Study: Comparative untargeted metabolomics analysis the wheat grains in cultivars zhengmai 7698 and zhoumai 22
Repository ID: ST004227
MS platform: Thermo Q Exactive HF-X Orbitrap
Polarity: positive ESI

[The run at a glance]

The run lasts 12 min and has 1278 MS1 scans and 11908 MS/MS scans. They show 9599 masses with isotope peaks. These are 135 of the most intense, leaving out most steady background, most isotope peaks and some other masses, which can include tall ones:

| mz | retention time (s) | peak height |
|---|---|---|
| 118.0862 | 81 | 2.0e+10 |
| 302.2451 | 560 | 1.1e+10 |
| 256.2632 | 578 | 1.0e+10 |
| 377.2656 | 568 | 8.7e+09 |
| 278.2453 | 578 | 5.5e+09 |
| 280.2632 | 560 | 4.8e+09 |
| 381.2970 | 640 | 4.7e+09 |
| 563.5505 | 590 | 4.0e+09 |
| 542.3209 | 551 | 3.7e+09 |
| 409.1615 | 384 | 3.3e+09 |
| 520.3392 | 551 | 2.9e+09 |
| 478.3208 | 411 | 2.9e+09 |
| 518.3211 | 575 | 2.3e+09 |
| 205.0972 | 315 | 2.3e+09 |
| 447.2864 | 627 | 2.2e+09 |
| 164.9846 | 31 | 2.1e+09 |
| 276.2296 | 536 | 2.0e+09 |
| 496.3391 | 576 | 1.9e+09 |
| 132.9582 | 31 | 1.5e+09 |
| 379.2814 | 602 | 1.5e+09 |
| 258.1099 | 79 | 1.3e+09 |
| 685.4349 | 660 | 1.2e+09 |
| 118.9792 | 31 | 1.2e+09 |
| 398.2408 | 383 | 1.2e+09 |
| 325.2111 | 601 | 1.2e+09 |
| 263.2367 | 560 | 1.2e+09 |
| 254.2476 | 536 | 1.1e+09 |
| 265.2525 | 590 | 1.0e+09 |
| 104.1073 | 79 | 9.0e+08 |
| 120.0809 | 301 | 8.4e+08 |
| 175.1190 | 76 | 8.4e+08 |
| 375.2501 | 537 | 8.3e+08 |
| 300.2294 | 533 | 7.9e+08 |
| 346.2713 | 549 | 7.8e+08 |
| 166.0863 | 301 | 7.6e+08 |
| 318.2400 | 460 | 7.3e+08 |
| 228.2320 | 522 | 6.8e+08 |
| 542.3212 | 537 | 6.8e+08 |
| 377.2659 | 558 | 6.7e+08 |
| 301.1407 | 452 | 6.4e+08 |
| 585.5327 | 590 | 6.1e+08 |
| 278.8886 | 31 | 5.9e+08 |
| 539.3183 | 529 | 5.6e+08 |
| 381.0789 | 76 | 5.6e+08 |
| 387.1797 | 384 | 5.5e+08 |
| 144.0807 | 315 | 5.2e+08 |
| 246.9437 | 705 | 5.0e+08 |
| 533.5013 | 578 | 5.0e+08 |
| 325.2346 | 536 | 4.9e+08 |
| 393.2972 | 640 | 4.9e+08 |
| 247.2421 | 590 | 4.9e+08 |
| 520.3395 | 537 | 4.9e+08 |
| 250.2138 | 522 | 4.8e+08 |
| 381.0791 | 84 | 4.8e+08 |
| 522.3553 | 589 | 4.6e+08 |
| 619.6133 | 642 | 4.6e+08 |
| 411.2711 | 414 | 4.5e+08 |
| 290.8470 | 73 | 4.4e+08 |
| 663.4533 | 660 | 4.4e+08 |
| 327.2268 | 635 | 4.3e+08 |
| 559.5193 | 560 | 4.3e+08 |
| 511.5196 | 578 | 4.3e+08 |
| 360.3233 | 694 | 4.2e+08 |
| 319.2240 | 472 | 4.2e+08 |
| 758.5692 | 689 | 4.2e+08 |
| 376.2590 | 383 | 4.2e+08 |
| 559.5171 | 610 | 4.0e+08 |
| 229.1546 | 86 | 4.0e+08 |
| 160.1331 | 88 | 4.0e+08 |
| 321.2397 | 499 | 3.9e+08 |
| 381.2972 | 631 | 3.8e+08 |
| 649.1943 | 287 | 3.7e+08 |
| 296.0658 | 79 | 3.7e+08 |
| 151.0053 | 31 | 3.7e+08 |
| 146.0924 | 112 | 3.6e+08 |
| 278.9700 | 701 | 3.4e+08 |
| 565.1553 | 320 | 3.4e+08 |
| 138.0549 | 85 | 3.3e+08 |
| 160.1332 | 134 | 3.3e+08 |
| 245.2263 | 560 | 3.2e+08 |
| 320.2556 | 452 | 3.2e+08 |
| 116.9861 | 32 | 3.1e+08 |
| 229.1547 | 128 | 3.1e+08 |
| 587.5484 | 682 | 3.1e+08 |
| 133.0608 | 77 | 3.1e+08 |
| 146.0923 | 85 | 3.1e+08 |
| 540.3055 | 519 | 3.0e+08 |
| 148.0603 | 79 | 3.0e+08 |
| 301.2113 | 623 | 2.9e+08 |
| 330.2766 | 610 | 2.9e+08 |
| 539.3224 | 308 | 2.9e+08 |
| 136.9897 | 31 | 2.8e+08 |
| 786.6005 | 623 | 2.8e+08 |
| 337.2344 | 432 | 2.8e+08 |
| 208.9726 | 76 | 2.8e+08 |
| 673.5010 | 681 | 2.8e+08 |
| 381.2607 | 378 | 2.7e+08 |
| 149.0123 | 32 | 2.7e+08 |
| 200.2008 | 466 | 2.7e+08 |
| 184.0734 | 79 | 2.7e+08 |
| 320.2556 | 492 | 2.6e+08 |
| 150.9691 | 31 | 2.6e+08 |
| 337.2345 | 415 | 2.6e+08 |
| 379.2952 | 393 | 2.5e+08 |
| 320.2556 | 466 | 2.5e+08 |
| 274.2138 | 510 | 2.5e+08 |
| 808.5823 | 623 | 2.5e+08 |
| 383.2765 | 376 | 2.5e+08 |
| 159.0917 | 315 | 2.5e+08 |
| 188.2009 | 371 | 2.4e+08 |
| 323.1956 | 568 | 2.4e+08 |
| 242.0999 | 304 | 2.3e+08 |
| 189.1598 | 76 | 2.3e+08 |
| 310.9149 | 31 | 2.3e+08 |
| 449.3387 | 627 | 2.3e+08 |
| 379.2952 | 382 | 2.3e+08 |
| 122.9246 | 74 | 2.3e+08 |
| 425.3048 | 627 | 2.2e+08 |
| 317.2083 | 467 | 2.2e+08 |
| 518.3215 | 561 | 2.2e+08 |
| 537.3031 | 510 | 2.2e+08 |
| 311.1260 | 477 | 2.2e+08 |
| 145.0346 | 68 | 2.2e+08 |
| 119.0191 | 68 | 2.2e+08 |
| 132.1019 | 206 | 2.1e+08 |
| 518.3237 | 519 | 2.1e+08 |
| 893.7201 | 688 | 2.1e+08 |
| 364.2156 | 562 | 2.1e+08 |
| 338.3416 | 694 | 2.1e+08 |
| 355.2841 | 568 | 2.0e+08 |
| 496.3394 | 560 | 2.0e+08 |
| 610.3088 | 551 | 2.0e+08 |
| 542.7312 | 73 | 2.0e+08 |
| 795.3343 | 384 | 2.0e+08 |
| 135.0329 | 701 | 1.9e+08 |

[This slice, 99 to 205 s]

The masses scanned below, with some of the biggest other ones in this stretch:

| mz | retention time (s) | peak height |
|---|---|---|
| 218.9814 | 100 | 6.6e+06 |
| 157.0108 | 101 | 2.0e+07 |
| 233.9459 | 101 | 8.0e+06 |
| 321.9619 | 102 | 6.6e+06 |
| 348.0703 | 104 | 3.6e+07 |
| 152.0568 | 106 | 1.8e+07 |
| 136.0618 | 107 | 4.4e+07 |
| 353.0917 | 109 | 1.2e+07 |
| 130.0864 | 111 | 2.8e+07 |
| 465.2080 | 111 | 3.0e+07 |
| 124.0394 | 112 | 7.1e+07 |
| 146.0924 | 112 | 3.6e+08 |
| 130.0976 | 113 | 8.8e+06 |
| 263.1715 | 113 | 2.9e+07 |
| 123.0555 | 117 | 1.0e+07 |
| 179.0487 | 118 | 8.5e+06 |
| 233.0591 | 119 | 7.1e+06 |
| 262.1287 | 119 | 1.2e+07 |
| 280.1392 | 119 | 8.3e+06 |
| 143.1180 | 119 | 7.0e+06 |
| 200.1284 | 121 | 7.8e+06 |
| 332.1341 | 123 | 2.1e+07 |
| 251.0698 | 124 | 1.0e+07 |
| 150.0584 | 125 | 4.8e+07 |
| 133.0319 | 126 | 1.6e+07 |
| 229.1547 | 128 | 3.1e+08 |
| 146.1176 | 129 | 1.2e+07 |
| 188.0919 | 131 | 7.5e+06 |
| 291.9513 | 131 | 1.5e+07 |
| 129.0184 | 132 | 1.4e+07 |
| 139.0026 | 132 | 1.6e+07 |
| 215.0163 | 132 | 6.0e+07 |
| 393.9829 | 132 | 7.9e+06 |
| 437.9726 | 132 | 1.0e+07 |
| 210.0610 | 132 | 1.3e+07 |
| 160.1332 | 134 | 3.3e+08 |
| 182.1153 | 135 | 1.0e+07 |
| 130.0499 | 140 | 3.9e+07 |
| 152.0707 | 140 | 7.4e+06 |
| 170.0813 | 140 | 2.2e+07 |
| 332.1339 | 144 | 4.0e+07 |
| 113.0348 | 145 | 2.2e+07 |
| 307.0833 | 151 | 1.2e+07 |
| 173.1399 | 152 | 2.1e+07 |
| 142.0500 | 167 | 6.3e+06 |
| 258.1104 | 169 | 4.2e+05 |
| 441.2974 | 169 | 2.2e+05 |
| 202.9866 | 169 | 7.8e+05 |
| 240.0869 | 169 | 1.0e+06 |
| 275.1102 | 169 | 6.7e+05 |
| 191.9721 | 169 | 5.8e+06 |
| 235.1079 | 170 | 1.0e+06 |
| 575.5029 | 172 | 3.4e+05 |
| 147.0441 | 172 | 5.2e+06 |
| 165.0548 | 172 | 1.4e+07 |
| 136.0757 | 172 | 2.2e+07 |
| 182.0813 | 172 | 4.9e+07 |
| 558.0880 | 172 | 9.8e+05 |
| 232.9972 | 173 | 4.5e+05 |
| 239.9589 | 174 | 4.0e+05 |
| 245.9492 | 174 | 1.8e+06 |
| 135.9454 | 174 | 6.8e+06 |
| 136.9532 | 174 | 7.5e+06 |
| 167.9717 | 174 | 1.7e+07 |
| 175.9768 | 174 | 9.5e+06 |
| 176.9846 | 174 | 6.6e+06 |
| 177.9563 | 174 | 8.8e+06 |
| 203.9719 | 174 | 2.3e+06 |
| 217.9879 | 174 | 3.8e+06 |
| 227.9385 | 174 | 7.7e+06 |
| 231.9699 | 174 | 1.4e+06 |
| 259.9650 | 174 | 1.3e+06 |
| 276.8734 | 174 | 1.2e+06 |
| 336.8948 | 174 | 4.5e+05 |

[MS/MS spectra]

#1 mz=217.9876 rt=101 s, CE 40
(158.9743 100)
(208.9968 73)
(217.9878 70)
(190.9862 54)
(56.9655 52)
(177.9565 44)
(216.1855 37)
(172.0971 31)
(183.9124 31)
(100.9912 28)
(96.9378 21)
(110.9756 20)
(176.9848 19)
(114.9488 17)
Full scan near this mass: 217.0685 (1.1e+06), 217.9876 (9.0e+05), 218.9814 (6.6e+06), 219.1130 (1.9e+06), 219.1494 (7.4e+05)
Likely inorganic or metal-containing ion. Confidence 0.65. The spectrum may be mixed.

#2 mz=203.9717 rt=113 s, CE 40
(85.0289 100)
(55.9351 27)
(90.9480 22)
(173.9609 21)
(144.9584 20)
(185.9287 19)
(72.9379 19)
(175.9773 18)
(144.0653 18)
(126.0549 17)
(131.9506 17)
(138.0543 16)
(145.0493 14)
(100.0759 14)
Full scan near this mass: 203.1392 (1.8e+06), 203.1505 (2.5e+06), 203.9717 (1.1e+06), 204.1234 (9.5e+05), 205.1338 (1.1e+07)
Likely inorganic or metal-containing ion. Confidence 0.80. The spectrum may be mixed.

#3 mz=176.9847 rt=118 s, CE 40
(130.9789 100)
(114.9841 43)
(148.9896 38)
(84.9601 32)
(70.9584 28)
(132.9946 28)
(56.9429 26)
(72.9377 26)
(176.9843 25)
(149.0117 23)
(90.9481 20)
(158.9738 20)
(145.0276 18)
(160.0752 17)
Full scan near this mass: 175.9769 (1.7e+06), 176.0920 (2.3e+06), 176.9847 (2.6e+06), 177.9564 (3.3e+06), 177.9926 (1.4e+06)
Likely inorganic or metal-containing ion. Confidence 0.80. The spectrum may be mixed.

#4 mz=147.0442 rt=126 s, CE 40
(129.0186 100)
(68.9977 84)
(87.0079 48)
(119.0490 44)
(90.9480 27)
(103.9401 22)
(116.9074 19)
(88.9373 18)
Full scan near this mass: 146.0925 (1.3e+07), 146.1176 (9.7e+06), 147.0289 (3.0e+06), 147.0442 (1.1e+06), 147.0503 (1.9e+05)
Composition C9H7O2+; not identified further. May be an in-source fragment. Some main peaks are unassigned, so the spectrum may be mixed. The spectrum may be mixed.

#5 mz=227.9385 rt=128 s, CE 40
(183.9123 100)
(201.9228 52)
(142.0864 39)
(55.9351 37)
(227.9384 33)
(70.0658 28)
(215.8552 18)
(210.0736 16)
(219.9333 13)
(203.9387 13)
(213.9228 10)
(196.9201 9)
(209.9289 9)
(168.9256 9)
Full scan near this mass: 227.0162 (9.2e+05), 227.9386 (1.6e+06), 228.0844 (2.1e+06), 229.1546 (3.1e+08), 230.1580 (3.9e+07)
Likely inorganic or metal-containing ion. Confidence 0.80. The spectrum may be mixed.

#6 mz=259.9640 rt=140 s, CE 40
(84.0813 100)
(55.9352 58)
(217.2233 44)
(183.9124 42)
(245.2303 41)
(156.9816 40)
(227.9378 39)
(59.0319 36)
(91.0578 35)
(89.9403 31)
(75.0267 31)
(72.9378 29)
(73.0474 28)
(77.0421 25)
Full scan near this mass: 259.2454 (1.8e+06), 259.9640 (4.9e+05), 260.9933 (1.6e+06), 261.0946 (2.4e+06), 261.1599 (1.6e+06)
Probably not a sample metabolite as such: iron adduct ion, FeC4H12O7S+. Confidence 0.84. The spectrum may be mixed.

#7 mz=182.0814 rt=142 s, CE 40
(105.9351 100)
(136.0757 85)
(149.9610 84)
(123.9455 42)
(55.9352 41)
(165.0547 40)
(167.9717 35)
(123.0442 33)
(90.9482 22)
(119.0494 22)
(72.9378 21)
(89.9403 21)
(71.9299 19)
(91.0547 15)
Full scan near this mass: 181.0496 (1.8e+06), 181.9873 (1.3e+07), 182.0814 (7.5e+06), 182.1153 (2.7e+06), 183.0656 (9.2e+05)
Best ion formula, uncertain: C9H12NO3+. This scan alone may not settle the call. Some main peaks are unassigned, so the spectrum may be mixed. The spectrum may be mixed.

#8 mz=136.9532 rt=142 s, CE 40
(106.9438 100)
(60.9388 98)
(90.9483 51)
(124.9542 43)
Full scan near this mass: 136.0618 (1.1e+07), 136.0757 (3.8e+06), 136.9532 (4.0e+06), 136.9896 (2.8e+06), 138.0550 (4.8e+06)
Likely inorganic or metal-containing ion. Confidence 0.65. The spectrum may be mixed.

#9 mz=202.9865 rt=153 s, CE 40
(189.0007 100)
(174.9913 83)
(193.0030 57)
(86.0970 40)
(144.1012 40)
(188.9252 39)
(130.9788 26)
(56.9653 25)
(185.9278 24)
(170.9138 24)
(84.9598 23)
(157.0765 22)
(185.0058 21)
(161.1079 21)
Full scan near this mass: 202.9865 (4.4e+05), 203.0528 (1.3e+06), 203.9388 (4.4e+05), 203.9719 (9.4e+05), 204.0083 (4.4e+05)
Losses from the precursor: CO to 174.9913. The spectrum may be mixed.

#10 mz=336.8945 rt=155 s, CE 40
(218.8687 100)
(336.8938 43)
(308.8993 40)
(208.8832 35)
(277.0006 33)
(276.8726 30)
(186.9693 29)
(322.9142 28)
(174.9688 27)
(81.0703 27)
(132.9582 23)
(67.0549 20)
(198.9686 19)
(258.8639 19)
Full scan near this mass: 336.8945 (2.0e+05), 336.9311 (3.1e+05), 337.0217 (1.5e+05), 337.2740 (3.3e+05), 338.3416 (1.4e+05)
Likely inorganic or metal-containing ion. Confidence 0.80. The spectrum may be mixed.

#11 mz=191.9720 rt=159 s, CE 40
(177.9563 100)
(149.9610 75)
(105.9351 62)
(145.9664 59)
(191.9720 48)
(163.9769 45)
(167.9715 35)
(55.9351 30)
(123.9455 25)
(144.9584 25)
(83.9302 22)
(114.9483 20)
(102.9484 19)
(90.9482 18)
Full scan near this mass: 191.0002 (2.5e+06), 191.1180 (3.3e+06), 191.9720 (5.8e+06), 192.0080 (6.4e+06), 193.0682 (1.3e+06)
Likely inorganic or metal-containing ion. Confidence 0.80. The spectrum may be mixed.

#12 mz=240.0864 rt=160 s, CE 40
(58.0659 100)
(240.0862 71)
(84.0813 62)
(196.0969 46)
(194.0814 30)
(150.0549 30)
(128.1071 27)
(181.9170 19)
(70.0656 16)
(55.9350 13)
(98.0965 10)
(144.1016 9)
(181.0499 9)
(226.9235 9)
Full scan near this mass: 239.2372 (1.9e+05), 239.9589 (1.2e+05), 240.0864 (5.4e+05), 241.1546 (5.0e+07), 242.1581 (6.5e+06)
Best ion formula, uncertain: C11H14NO5+. Confidence 0.84.
Peaks:
- 58.0659 = C3H8N+ (C8H6O5 lost)
- 70.0656 = C4H8N+ (C7H6O5 lost)
- 84.0813 = C5H10N+ (C6H4O5 lost)
- 150.0549 = C8H8NO2+ (C3H6O3 lost)
- 181.0499 = C9H9O4+ (C2H5NO lost)
- 194.0814 = C10H12NO3+ (CH2O2 lost)
- 196.0969 = C10H14NO3+ (CO2 lost)
- 240.0862 = C11H14NO5+ precursor

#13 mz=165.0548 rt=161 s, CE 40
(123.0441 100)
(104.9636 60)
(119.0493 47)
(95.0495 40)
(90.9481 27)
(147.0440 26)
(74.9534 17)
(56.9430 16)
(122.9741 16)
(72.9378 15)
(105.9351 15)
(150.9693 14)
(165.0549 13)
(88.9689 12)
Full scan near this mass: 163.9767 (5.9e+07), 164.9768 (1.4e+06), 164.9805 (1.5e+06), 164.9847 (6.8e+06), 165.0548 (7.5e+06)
Composition C9H9O3+; not identified further. Confidence 1.00.
Peaks:
- 95.0495 = C6H7O+ (C3H2O2 lost)
- 119.0493 = C8H7O+ (CH2O2 lost)
- 123.0441 = C7H7O2+ (C2H2O lost)
- 147.0440 = C9H7O2+ (H2O lost)
- 165.0549 = C9H9O3+ precursor

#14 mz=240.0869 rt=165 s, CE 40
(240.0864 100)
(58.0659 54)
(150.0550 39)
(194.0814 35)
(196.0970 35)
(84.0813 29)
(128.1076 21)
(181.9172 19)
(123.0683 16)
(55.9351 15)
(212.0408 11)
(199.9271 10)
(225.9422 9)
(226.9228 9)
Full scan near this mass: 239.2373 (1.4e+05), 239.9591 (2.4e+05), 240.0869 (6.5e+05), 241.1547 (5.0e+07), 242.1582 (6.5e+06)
Best ion formula, uncertain: C11H14NO5+. Confidence 0.84.
Peaks:
- 58.0659 = C3H8N+ (C8H6O5 lost)
- 84.0813 = C5H10N+ (C6H4O5 lost)
- 123.0683 = C7H9NO+•
- 150.0550 = C8H8NO2+ (C3H6O3 lost)
- 194.0814 = C10H12NO3+ (CH2O2 lost)
- 196.0970 = C10H14NO3+ (CO2 lost)
- 240.0864 = C11H14NO5+ precursor

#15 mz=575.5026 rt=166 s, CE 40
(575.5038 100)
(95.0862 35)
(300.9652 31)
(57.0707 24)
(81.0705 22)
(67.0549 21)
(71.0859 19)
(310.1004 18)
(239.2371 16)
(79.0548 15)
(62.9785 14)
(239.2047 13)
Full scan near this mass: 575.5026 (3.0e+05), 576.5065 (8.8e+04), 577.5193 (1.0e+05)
Best ion formula, uncertain: C37H67O4+. This scan alone may not settle the call. Confidence 0.78.
Peaks:
- 57.0707 = C4H9+
- 67.0549 = C5H7+
- 71.0859 = C5H11+
- 79.0548 = C6H7+
- 81.0705 = C6H9+
- 95.0862 = C7H11+
- 239.2371 = C16H31O+
- 575.5038 = C37H67O4+ precursor

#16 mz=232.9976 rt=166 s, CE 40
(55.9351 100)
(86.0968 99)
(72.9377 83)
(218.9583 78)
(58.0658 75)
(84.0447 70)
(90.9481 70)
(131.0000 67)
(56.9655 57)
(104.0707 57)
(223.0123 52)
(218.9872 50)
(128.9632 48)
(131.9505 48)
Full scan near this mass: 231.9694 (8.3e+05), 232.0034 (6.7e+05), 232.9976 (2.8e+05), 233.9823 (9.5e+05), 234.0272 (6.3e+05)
Likely inorganic or metal-containing ion. Confidence 0.65. The spectrum may be mixed.

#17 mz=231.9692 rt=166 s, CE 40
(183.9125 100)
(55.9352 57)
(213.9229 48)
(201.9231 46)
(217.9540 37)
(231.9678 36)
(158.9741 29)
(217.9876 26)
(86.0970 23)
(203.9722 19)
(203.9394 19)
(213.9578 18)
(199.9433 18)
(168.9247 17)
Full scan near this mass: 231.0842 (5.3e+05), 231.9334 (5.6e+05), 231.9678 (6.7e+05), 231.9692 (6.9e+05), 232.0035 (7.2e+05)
Likely inorganic or metal-containing ion. Confidence 0.80. The spectrum may be mixed.

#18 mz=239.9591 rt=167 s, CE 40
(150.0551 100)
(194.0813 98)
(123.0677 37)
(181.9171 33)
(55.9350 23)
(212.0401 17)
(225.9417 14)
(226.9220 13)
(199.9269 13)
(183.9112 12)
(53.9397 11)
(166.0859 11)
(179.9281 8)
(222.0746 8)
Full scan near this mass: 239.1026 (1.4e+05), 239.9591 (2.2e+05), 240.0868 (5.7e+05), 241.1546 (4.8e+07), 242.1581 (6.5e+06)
Unknown. The spectrum may be mixed.

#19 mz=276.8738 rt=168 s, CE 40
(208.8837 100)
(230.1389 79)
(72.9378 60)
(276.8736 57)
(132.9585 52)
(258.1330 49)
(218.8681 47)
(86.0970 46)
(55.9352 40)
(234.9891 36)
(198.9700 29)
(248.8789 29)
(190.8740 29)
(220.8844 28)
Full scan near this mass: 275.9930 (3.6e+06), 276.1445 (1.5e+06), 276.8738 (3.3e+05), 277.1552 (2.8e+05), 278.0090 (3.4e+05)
Likely inorganic or metal-containing ion. Confidence 0.80. The spectrum may be mixed.

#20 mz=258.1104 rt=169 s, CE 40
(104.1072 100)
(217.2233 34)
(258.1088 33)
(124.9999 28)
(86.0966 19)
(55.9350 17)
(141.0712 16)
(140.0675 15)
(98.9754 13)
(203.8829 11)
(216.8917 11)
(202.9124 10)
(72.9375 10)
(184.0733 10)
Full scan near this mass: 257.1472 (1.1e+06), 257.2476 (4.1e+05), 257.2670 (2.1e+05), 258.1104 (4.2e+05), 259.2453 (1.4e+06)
Composition C8H21NO6P+; not identified further. Confidence 0.98.
Peaks:
- 86.0966 = C5H12N+ (C3H9O6P lost)
- 104.1072 = C5H14NO+ (C3H7O5P lost)
- 124.9999 = C2H6O4P+ (C6H15NO2 lost)
- 184.0733 = C5H15NO4P+ (C3H6O2 lost)
- 258.1088 = C8H21NO6P+ precursor

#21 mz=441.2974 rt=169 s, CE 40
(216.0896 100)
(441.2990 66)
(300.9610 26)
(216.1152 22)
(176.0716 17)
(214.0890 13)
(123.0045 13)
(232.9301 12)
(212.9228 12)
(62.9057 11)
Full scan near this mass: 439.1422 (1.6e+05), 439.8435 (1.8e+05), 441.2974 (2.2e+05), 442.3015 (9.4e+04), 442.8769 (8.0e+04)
Best ion formula, uncertain: C26H42NaO4+. This ion alone may not settle the call.

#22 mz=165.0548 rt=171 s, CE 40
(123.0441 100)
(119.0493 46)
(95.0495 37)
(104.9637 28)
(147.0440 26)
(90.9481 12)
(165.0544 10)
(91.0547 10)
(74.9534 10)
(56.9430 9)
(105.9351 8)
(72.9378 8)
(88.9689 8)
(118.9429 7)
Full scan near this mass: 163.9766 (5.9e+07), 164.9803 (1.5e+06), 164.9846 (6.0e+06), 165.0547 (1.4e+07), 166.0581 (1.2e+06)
Composition C9H9O3+; not identified further. Confidence 1.00.
Peaks:
- 91.0547 = C7H7+ (C2H2O3 lost)
- 95.0495 = C6H7O+ (C3H2O2 lost)
- 119.0493 = C8H7O+ (CH2O2 lost)
- 123.0441 = C7H7O2+ (C2H2O lost)
- 147.0440 = C9H7O2+ (H2O lost)
- 165.0544 = C9H9O3+ precursor

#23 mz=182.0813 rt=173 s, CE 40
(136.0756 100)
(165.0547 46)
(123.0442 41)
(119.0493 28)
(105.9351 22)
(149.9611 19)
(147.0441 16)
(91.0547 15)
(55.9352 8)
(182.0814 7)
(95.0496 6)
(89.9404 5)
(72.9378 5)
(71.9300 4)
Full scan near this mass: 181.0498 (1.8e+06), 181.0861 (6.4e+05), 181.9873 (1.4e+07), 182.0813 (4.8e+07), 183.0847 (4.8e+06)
C9H11NO3, seen as [M+H]+. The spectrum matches Tyrosine, NC(Cc1ccc(O)cc1)C(=O)O (MSI level 2).
Peaks:
- 91.0547 = C7H7+ (C2H5NO3 lost)
- 95.0496 = C6H7O+ (C3H5NO2 lost)
- 119.0493 = C8H7O+ (CH5NO2 lost)
- 123.0442 = C7H7O2+ (C2H5NO lost)
- 136.0756 = C8H10NO+ (CH2O2 lost)
- 147.0441 = C9H7O2+ (H2O + NH3 lost)
- 165.0547 = C9H9O3+ (NH3 lost)
- 182.0814 = C9H12NO3+ precursor

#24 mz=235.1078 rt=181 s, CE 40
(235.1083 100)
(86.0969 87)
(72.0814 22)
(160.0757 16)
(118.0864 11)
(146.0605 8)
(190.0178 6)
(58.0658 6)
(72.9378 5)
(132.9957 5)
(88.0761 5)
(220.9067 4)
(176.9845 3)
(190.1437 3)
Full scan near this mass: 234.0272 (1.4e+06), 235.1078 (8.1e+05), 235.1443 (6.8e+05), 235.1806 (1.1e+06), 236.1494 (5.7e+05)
Likely formula C12H14N2O3 ([M+H]+, ion C12H15N2O3+). The spectrum may be mixed.

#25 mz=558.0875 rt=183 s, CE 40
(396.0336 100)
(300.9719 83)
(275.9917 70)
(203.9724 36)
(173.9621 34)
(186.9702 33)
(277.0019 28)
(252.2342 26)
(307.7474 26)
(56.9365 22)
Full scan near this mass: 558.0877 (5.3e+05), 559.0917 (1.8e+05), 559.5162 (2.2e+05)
Likely inorganic or metal-containing ion. This scan alone may not settle the call. Confidence 0.78.

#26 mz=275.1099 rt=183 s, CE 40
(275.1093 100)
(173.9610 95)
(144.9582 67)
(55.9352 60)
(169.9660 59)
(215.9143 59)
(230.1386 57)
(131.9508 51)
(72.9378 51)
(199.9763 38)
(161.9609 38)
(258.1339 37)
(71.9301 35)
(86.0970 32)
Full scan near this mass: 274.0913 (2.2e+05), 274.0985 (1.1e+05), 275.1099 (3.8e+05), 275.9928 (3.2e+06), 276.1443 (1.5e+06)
Unassigned.

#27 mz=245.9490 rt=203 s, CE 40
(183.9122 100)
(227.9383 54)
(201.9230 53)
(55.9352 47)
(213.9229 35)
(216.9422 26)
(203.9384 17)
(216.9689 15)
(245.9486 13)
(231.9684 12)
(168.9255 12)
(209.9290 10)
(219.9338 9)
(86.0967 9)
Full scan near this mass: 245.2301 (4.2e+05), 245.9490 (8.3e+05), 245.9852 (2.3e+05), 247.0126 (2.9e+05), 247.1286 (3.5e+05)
Likely inorganic or metal-containing ion. Confidence 0.80. The spectrum may be mixed.

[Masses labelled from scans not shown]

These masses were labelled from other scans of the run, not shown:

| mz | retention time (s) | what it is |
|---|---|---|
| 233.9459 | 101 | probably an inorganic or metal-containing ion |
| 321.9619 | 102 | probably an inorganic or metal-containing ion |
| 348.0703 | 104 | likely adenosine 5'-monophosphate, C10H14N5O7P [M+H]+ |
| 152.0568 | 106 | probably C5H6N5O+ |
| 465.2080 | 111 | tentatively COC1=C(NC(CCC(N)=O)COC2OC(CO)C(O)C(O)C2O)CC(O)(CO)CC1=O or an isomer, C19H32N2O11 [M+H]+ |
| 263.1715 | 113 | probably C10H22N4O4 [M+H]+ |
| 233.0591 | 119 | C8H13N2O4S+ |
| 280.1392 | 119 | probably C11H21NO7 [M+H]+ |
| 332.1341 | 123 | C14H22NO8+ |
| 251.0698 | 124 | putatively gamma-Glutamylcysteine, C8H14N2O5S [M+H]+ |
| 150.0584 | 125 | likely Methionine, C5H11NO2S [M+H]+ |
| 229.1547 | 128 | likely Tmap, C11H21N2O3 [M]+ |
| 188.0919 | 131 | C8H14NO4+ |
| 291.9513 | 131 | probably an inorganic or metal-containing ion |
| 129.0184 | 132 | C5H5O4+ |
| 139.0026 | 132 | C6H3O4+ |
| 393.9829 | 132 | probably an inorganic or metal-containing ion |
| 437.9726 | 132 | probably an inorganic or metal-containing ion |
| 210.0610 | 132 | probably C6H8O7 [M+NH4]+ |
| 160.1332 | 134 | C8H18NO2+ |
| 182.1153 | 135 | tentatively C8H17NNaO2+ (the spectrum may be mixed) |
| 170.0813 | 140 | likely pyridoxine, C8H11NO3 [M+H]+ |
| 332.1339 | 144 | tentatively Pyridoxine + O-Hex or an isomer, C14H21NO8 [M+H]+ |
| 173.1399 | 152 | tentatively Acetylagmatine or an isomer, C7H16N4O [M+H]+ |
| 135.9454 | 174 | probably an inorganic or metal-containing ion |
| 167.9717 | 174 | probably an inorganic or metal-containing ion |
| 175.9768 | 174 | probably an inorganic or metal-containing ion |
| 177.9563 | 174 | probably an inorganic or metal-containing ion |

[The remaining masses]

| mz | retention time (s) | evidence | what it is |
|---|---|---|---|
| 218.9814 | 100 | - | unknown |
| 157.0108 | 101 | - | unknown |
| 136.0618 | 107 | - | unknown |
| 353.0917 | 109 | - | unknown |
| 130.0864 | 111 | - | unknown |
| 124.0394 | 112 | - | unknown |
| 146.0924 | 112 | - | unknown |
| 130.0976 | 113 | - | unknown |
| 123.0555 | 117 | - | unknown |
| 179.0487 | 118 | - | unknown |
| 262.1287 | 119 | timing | probably [M+H-H2O]+ of the molecule that gives 280.1392 (C11H21NO7) |
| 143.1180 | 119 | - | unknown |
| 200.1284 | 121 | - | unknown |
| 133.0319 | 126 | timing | probably [M+H-NH3]+ of the molecule that gives 150.0584 (likely Methionine) |
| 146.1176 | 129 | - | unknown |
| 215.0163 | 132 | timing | probably [M+Na]+ of the molecule that gives 210.0610 (C6H8O7) |
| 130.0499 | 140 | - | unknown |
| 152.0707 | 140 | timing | probably [M+H-H2O]+ of the molecule that gives 170.0813 (likely pyridoxine) |
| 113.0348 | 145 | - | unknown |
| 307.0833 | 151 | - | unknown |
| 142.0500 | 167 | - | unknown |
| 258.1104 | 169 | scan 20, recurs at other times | C8H21NO6P+ (perhaps background, or a peak's tail) |
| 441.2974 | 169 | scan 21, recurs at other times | tentatively C26H42NaO4+ (perhaps background, or a peak's tail) |
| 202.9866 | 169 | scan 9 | unknown |
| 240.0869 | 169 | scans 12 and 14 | tentatively C11H14NO5+ |
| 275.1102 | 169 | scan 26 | unknown |
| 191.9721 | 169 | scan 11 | probably an inorganic or metal-containing ion |
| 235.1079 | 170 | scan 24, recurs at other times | probably C12H14N2O3 [M+H]+ (the spectrum may be mixed) (perhaps background, or a peak's tail) |
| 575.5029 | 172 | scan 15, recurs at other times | tentatively C37H67O4+ (perhaps background, or a peak's tail) |
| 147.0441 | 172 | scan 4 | probably C9H7O2+ (the spectrum may be mixed) |
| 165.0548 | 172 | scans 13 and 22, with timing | probably [M+H-NH3]+ of the molecule that gives 182.0813 (putatively Tyrosine) |
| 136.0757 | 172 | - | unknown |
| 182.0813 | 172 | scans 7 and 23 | putatively Tyrosine, C9H11NO3 [M+H]+ |
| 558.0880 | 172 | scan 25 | probably an inorganic or metal-containing ion |
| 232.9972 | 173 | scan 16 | probably an inorganic or metal-containing ion |
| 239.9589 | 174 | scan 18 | unknown |
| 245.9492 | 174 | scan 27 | probably an inorganic or metal-containing ion |
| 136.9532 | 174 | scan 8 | probably an inorganic or metal-containing ion |
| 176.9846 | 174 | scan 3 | probably an inorganic or metal-containing ion |
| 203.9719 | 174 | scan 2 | probably an inorganic or metal-containing ion |
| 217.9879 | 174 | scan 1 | probably an inorganic or metal-containing ion |
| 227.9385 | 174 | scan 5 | probably an inorganic or metal-containing ion |
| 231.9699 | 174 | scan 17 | probably an inorganic or metal-containing ion |
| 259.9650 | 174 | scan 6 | probably an iron adduct ion |
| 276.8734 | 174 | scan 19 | probably an inorganic or metal-containing ion |
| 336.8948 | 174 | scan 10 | probably an inorganic or metal-containing ion |

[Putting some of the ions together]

- At 119 s, 2 masses probably come from one molecule, C11H21NO7: 280.1392 [M+H]+ and 262.1287 [M+H-H2O]+.
- At 125 s, 2 masses probably come from one molecule, likely Methionine (C5H11NO2S): 150.0584 [M+H]+ and 133.0319 [M+H-NH3]+.
- At 132 s, 2 masses probably come from one molecule, C6H8O7: 210.0610 [M+NH4]+ and 215.0163 [M+Na]+.
- At 140 s, 2 masses probably come from one molecule, likely pyridoxine (C8H11NO3): 170.0813 [M+H]+ and 152.0707 [M+H-H2O]+.
- At 172 s, 2 masses probably come from one molecule, putatively Tyrosine (C9H11NO3): 182.0813 [M+H]+ and 165.0548 [M+H-NH3]+.